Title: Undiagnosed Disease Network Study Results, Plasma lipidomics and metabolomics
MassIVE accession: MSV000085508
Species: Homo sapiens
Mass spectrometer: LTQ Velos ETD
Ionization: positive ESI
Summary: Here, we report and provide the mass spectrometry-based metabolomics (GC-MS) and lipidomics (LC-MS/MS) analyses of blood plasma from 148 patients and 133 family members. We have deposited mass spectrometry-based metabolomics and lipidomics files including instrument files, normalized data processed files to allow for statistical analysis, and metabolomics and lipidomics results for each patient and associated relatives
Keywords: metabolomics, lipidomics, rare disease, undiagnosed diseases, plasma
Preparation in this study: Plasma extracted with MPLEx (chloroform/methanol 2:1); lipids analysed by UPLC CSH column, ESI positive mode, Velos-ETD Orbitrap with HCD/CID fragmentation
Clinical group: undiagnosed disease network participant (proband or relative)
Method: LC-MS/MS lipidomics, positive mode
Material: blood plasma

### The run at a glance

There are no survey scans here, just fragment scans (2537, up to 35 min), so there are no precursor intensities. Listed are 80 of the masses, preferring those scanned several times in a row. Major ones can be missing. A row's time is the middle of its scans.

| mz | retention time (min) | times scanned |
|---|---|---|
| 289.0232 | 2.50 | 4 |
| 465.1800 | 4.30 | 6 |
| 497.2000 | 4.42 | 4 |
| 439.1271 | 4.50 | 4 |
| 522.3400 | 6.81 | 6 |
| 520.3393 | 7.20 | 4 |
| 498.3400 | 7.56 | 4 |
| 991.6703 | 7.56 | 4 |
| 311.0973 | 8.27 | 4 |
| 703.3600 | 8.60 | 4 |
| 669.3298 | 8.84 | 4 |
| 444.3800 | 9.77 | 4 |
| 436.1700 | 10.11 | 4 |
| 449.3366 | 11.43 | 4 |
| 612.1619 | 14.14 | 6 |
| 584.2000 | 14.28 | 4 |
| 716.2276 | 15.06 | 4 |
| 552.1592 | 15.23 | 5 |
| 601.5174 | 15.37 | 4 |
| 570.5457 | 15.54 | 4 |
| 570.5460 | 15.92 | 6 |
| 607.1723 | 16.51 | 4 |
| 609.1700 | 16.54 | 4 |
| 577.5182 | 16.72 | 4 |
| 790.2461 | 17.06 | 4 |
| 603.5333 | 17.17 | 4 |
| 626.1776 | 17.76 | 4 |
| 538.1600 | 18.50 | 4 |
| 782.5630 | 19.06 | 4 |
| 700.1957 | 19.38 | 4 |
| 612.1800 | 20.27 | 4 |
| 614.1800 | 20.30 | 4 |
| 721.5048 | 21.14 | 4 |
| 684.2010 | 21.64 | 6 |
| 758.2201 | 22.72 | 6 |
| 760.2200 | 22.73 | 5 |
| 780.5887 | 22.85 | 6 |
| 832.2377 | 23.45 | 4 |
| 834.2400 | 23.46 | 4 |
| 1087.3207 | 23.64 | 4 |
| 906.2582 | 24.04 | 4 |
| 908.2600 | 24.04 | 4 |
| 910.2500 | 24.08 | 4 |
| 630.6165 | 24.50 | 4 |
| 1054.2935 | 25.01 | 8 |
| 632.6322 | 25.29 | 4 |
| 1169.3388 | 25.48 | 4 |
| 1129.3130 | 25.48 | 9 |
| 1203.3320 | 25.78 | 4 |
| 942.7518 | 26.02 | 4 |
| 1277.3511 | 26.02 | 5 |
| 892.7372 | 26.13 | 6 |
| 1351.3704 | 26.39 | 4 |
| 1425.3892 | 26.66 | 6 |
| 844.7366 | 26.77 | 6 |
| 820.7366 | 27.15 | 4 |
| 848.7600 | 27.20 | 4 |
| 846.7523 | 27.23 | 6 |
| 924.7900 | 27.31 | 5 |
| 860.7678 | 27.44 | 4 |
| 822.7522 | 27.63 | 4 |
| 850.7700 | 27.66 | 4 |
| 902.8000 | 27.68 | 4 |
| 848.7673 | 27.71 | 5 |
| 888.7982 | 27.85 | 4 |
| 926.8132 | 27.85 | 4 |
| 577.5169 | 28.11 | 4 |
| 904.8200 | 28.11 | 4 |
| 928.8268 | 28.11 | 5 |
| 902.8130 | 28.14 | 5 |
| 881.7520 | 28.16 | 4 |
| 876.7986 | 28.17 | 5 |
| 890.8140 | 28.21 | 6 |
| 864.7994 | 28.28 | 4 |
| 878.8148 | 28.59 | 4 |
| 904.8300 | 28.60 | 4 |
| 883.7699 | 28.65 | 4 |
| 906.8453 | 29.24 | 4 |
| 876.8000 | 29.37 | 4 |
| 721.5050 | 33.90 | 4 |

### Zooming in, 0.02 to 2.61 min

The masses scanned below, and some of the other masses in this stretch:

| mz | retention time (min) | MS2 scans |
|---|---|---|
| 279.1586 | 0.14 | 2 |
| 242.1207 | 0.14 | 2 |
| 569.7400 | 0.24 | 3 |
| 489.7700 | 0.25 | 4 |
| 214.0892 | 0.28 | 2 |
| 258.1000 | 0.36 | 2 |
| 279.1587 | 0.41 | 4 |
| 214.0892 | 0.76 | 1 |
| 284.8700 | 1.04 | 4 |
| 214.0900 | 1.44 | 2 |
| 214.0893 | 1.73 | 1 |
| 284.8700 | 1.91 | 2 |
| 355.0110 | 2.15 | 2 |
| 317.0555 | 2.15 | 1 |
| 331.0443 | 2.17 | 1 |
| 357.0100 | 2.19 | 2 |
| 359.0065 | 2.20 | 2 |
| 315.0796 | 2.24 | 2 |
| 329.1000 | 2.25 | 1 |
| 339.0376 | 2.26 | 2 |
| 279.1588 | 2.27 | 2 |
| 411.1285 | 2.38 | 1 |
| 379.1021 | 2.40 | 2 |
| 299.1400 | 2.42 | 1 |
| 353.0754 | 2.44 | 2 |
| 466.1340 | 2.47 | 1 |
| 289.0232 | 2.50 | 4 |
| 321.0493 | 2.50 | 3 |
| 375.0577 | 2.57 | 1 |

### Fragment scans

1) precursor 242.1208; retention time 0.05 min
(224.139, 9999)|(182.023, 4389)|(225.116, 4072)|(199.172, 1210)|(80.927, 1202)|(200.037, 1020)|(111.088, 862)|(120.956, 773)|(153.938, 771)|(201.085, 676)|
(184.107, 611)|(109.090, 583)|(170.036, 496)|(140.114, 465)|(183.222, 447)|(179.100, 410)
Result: Tentative composition C12H20NO2S+. This scan alone may not settle the call. Much of the strong signal is not assigned to this ion.

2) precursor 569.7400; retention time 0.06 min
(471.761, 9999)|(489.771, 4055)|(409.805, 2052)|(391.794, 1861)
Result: Likely inorganic or metal-containing ion. Estimated probability 0.80.

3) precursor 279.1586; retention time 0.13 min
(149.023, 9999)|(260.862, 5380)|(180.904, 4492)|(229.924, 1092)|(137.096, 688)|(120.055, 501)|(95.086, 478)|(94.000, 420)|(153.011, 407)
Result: Ion C16H23O4+, likely [M+H]+ of C16H22O4; structure open.

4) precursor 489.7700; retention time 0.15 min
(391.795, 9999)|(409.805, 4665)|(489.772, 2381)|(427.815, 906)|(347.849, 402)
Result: Likely inorganic or metal-containing ion. Estimated probability 0.80.

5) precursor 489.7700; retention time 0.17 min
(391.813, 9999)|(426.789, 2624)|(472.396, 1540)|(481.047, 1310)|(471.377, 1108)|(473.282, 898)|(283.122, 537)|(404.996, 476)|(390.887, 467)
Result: Likely inorganic or metal-containing ion. This scan alone may not settle the call. Estimated probability 0.78.

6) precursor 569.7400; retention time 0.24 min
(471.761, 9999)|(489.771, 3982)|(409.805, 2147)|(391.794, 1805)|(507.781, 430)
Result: Likely inorganic or metal-containing ion. Estimated probability 0.80.

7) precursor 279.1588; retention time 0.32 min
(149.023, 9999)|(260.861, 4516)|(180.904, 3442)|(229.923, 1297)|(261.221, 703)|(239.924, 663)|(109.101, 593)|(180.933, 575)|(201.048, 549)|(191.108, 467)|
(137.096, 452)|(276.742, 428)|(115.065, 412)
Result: Ion C16H23O4+, likely [M+H]+ of C16H22O4; structure open. Estimated probability 0.90. Class: Benzene and substituted derivatives. This scan alone may not settle the call.
Peak formulas, by exact mass: 149.023 C8H5O3+; 137.096 C9H13O+; 109.101 C8H13+
Ranked candidates for C16H22O4 [M+H]+: Dibutyl phthalate, CCCCOC(=O)c1ccccc1C(=O)OCCCC 29%; Diisobutyl phthalate, CC(C)COC(=O)c1ccccc1C(=O)OCC(C)C 9%; MEHP, CCCCC(CC)COC(=O)c1ccccc1C(=O)O 6%; Octyl hydrogen phthalate, CCCCCCCCOC(=O)c1ccccc1C(=O)O 4%; none of these 52%

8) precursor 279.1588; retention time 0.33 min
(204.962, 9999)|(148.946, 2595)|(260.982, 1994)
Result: The ion is C16H23O4+. This scan alone may not settle the call. Much of the strong signal is not assigned to this ion.

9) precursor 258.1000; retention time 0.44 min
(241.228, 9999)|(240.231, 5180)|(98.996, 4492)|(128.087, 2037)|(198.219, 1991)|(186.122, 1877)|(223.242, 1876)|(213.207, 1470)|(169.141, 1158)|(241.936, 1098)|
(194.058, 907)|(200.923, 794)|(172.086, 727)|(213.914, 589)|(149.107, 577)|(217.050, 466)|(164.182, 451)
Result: Small ions: 149.107 C9H13N2+.

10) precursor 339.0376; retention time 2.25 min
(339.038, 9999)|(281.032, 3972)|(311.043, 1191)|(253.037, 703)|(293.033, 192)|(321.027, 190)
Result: Likely metal adduct ion. Estimated probability 0.63.

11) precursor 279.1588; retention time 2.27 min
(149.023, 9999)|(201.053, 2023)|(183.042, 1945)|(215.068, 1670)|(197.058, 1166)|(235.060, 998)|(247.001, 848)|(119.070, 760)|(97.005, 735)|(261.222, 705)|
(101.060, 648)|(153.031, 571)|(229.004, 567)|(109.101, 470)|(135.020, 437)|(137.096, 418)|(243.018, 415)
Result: Ion C16H23O4+, likely [M+H]+ of C16H22O4; structure open. Estimated probability 0.85. Class: Benzene and substituted derivatives. This scan alone may not settle the call.
Peak formulas, by exact mass: 149.023 C8H5O3+; 137.096 C9H13O+; 119.070 C5H11O3+; 109.101 C8H13+; 101.060 C5H9O2+
Ranked candidates for C16H22O4 [M+H]+: Dibutyl phthalate, CCCCOC(=O)c1ccccc1C(=O)OCCCC 38%; Diisobutyl phthalate, CC(C)COC(=O)c1ccccc1C(=O)OCC(C)C 3%; Octyl hydrogen phthalate, CCCCCCCCOC(=O)c1ccccc1C(=O)O 3%; none of these 56%

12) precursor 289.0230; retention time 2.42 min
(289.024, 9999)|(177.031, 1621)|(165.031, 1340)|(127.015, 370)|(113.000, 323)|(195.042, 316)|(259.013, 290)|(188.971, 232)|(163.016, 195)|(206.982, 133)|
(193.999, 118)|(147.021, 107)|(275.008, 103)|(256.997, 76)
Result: Likely COP1(=O)OCC2(CO1)COP(=O)(OC)OC2 (C7H14O8P2, [M+H]+). Estimated probability 0.78.
Peak formulas, by exact mass: 289.024 C7H15O8P2+ precursor; 275.008 C6H13O8P2+ (CH2 lost); 259.013 C6H13O7P2+ (CH2O lost); 256.997 C6H11O7P2+ (CH4O lost); 206.982 C2H9O7P2+ (C5H6O lost); 195.042 C6H12O5P+ (CH3O3P lost); 188.971 C2H7O6P2+; 177.031 C6H10O4P+; 165.031 C5H10O4P+; 163.016 C5H8O4P+; 147.021 C5H8O3P+; 127.015 C2H8O4P+; 113.000 CH6O4P+
Ranked candidates for C7H14O8P2 [M+H]+: COP1(=O)OCC2(CO1)COP(=O)(OC)OC2 78%; none of these 22%

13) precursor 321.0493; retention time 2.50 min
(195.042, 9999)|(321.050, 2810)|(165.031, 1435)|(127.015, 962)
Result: Tentative formulas, best first: C8H19O9P2+, score 0.80; C14H15ClNaO5+, score 0.14. The first would be C8H18O9P2 as [M+H]+. Under C8H19O9P2+: fragment formulas: 195.042 C6H12O5P+, 165.031 C5H10O4P+, 127.015 C2H8O4P+.

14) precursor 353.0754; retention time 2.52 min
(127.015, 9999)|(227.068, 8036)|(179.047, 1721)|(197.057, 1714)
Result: Ion C9H23O10P2+, likely [M+H]+ of C9H22O10P2; structure open. Estimated probability 0.83.
Peak formulas, by exact mass: 227.068 C7H16O6P+; 197.057 C6H14O5P+; 179.047 C6H12O4P+; 127.015 C2H8O4P+
Ranked candidates for C9H22O10P2 [M+H]+: COP(=O)(OC)OCC(CO)(CO)COP(=O)(OC)OC (in silico) 18%; none of these 82%

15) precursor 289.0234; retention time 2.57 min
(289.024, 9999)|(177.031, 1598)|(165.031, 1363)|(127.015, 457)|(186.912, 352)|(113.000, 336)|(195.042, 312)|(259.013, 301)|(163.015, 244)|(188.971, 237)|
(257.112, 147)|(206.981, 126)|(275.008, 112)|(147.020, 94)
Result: Likely COP1(=O)OCC2(CO1)COP(=O)(OC)OC2 (C7H14O8P2, [M+H]+). Estimated probability 0.78.
Peak formulas, by exact mass: 289.024 C7H15O8P2+ precursor; 275.008 C6H13O8P2+ (CH2 lost); 259.013 C6H13O7P2+ (CH2O lost); 206.981 C2H9O7P2+ (C5H6O lost); 195.042 C6H12O5P+ (CH3O3P lost); 188.971 C2H7O6P2+; 177.031 C6H10O4P+; 165.031 C5H10O4P+; 163.015 C5H8O4P+; 147.020 C5H8O3P+; 127.015 C2H8O4P+; 113.000 CH6O4P+
Ranked candidates for C7H14O8P2 [M+H]+: COP1(=O)OCC2(CO1)COP(=O)(OC)OC2 78%; none of these 22%

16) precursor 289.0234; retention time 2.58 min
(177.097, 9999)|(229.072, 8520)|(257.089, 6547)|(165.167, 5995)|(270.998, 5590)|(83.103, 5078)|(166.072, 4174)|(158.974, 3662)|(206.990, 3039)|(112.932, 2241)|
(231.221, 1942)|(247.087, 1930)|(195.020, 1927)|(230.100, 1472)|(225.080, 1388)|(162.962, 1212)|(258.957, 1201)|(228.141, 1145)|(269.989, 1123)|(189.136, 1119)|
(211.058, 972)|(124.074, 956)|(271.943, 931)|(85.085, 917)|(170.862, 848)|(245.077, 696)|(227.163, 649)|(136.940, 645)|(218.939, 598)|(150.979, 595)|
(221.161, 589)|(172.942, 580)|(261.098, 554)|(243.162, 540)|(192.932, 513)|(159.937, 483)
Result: The ion is C7H15O8P2+. This scan alone may not settle the call. Much of the strong signal is not assigned to this ion.

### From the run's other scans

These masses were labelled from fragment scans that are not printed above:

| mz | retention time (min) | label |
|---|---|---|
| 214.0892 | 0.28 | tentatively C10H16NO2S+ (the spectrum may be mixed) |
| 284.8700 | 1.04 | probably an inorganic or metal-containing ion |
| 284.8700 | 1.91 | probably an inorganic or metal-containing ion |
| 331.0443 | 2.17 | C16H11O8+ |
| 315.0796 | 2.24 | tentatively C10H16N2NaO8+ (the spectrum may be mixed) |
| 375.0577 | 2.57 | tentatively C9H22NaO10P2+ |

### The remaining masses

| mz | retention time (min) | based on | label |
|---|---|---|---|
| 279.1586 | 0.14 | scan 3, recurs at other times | probably C16H22O4 [M+H]+ (perhaps background, or a peak's tail) |
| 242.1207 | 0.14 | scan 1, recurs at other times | tentatively C12H20NO2S+ (the spectrum may be mixed) (perhaps background, or a peak's tail) |
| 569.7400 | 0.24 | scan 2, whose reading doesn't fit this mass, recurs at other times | unknown (perhaps background, or a peak's tail) |
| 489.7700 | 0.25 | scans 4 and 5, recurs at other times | probably an inorganic or metal-containing ion (perhaps background, or a peak's tail) |
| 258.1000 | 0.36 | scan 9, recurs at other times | unknown (perhaps background, or a peak's tail) |
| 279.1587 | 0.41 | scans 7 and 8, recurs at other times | probably C16H22O4 [M+H]+ (perhaps background, or a peak's tail) |
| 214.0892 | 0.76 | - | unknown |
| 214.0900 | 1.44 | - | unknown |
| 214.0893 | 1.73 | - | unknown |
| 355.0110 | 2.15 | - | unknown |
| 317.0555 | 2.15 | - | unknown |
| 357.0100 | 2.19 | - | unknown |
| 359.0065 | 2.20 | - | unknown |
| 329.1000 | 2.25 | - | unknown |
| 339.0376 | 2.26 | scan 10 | probably a metal adduct ion |
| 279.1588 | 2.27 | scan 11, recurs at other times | probably C16H22O4 [M+H]+ (perhaps background, or a peak's tail) |
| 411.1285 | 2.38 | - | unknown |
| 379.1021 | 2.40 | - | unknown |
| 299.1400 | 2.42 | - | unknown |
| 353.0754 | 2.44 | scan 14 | probably C9H22O10P2 [M+H]+ |
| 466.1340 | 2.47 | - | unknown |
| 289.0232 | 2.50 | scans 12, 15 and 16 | likely COP1(=O)OCC2(CO1)COP(=O)(OC)OC2, C7H14O8P2 [M+H]+, usually a lab contaminant |
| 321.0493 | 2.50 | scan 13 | unknown |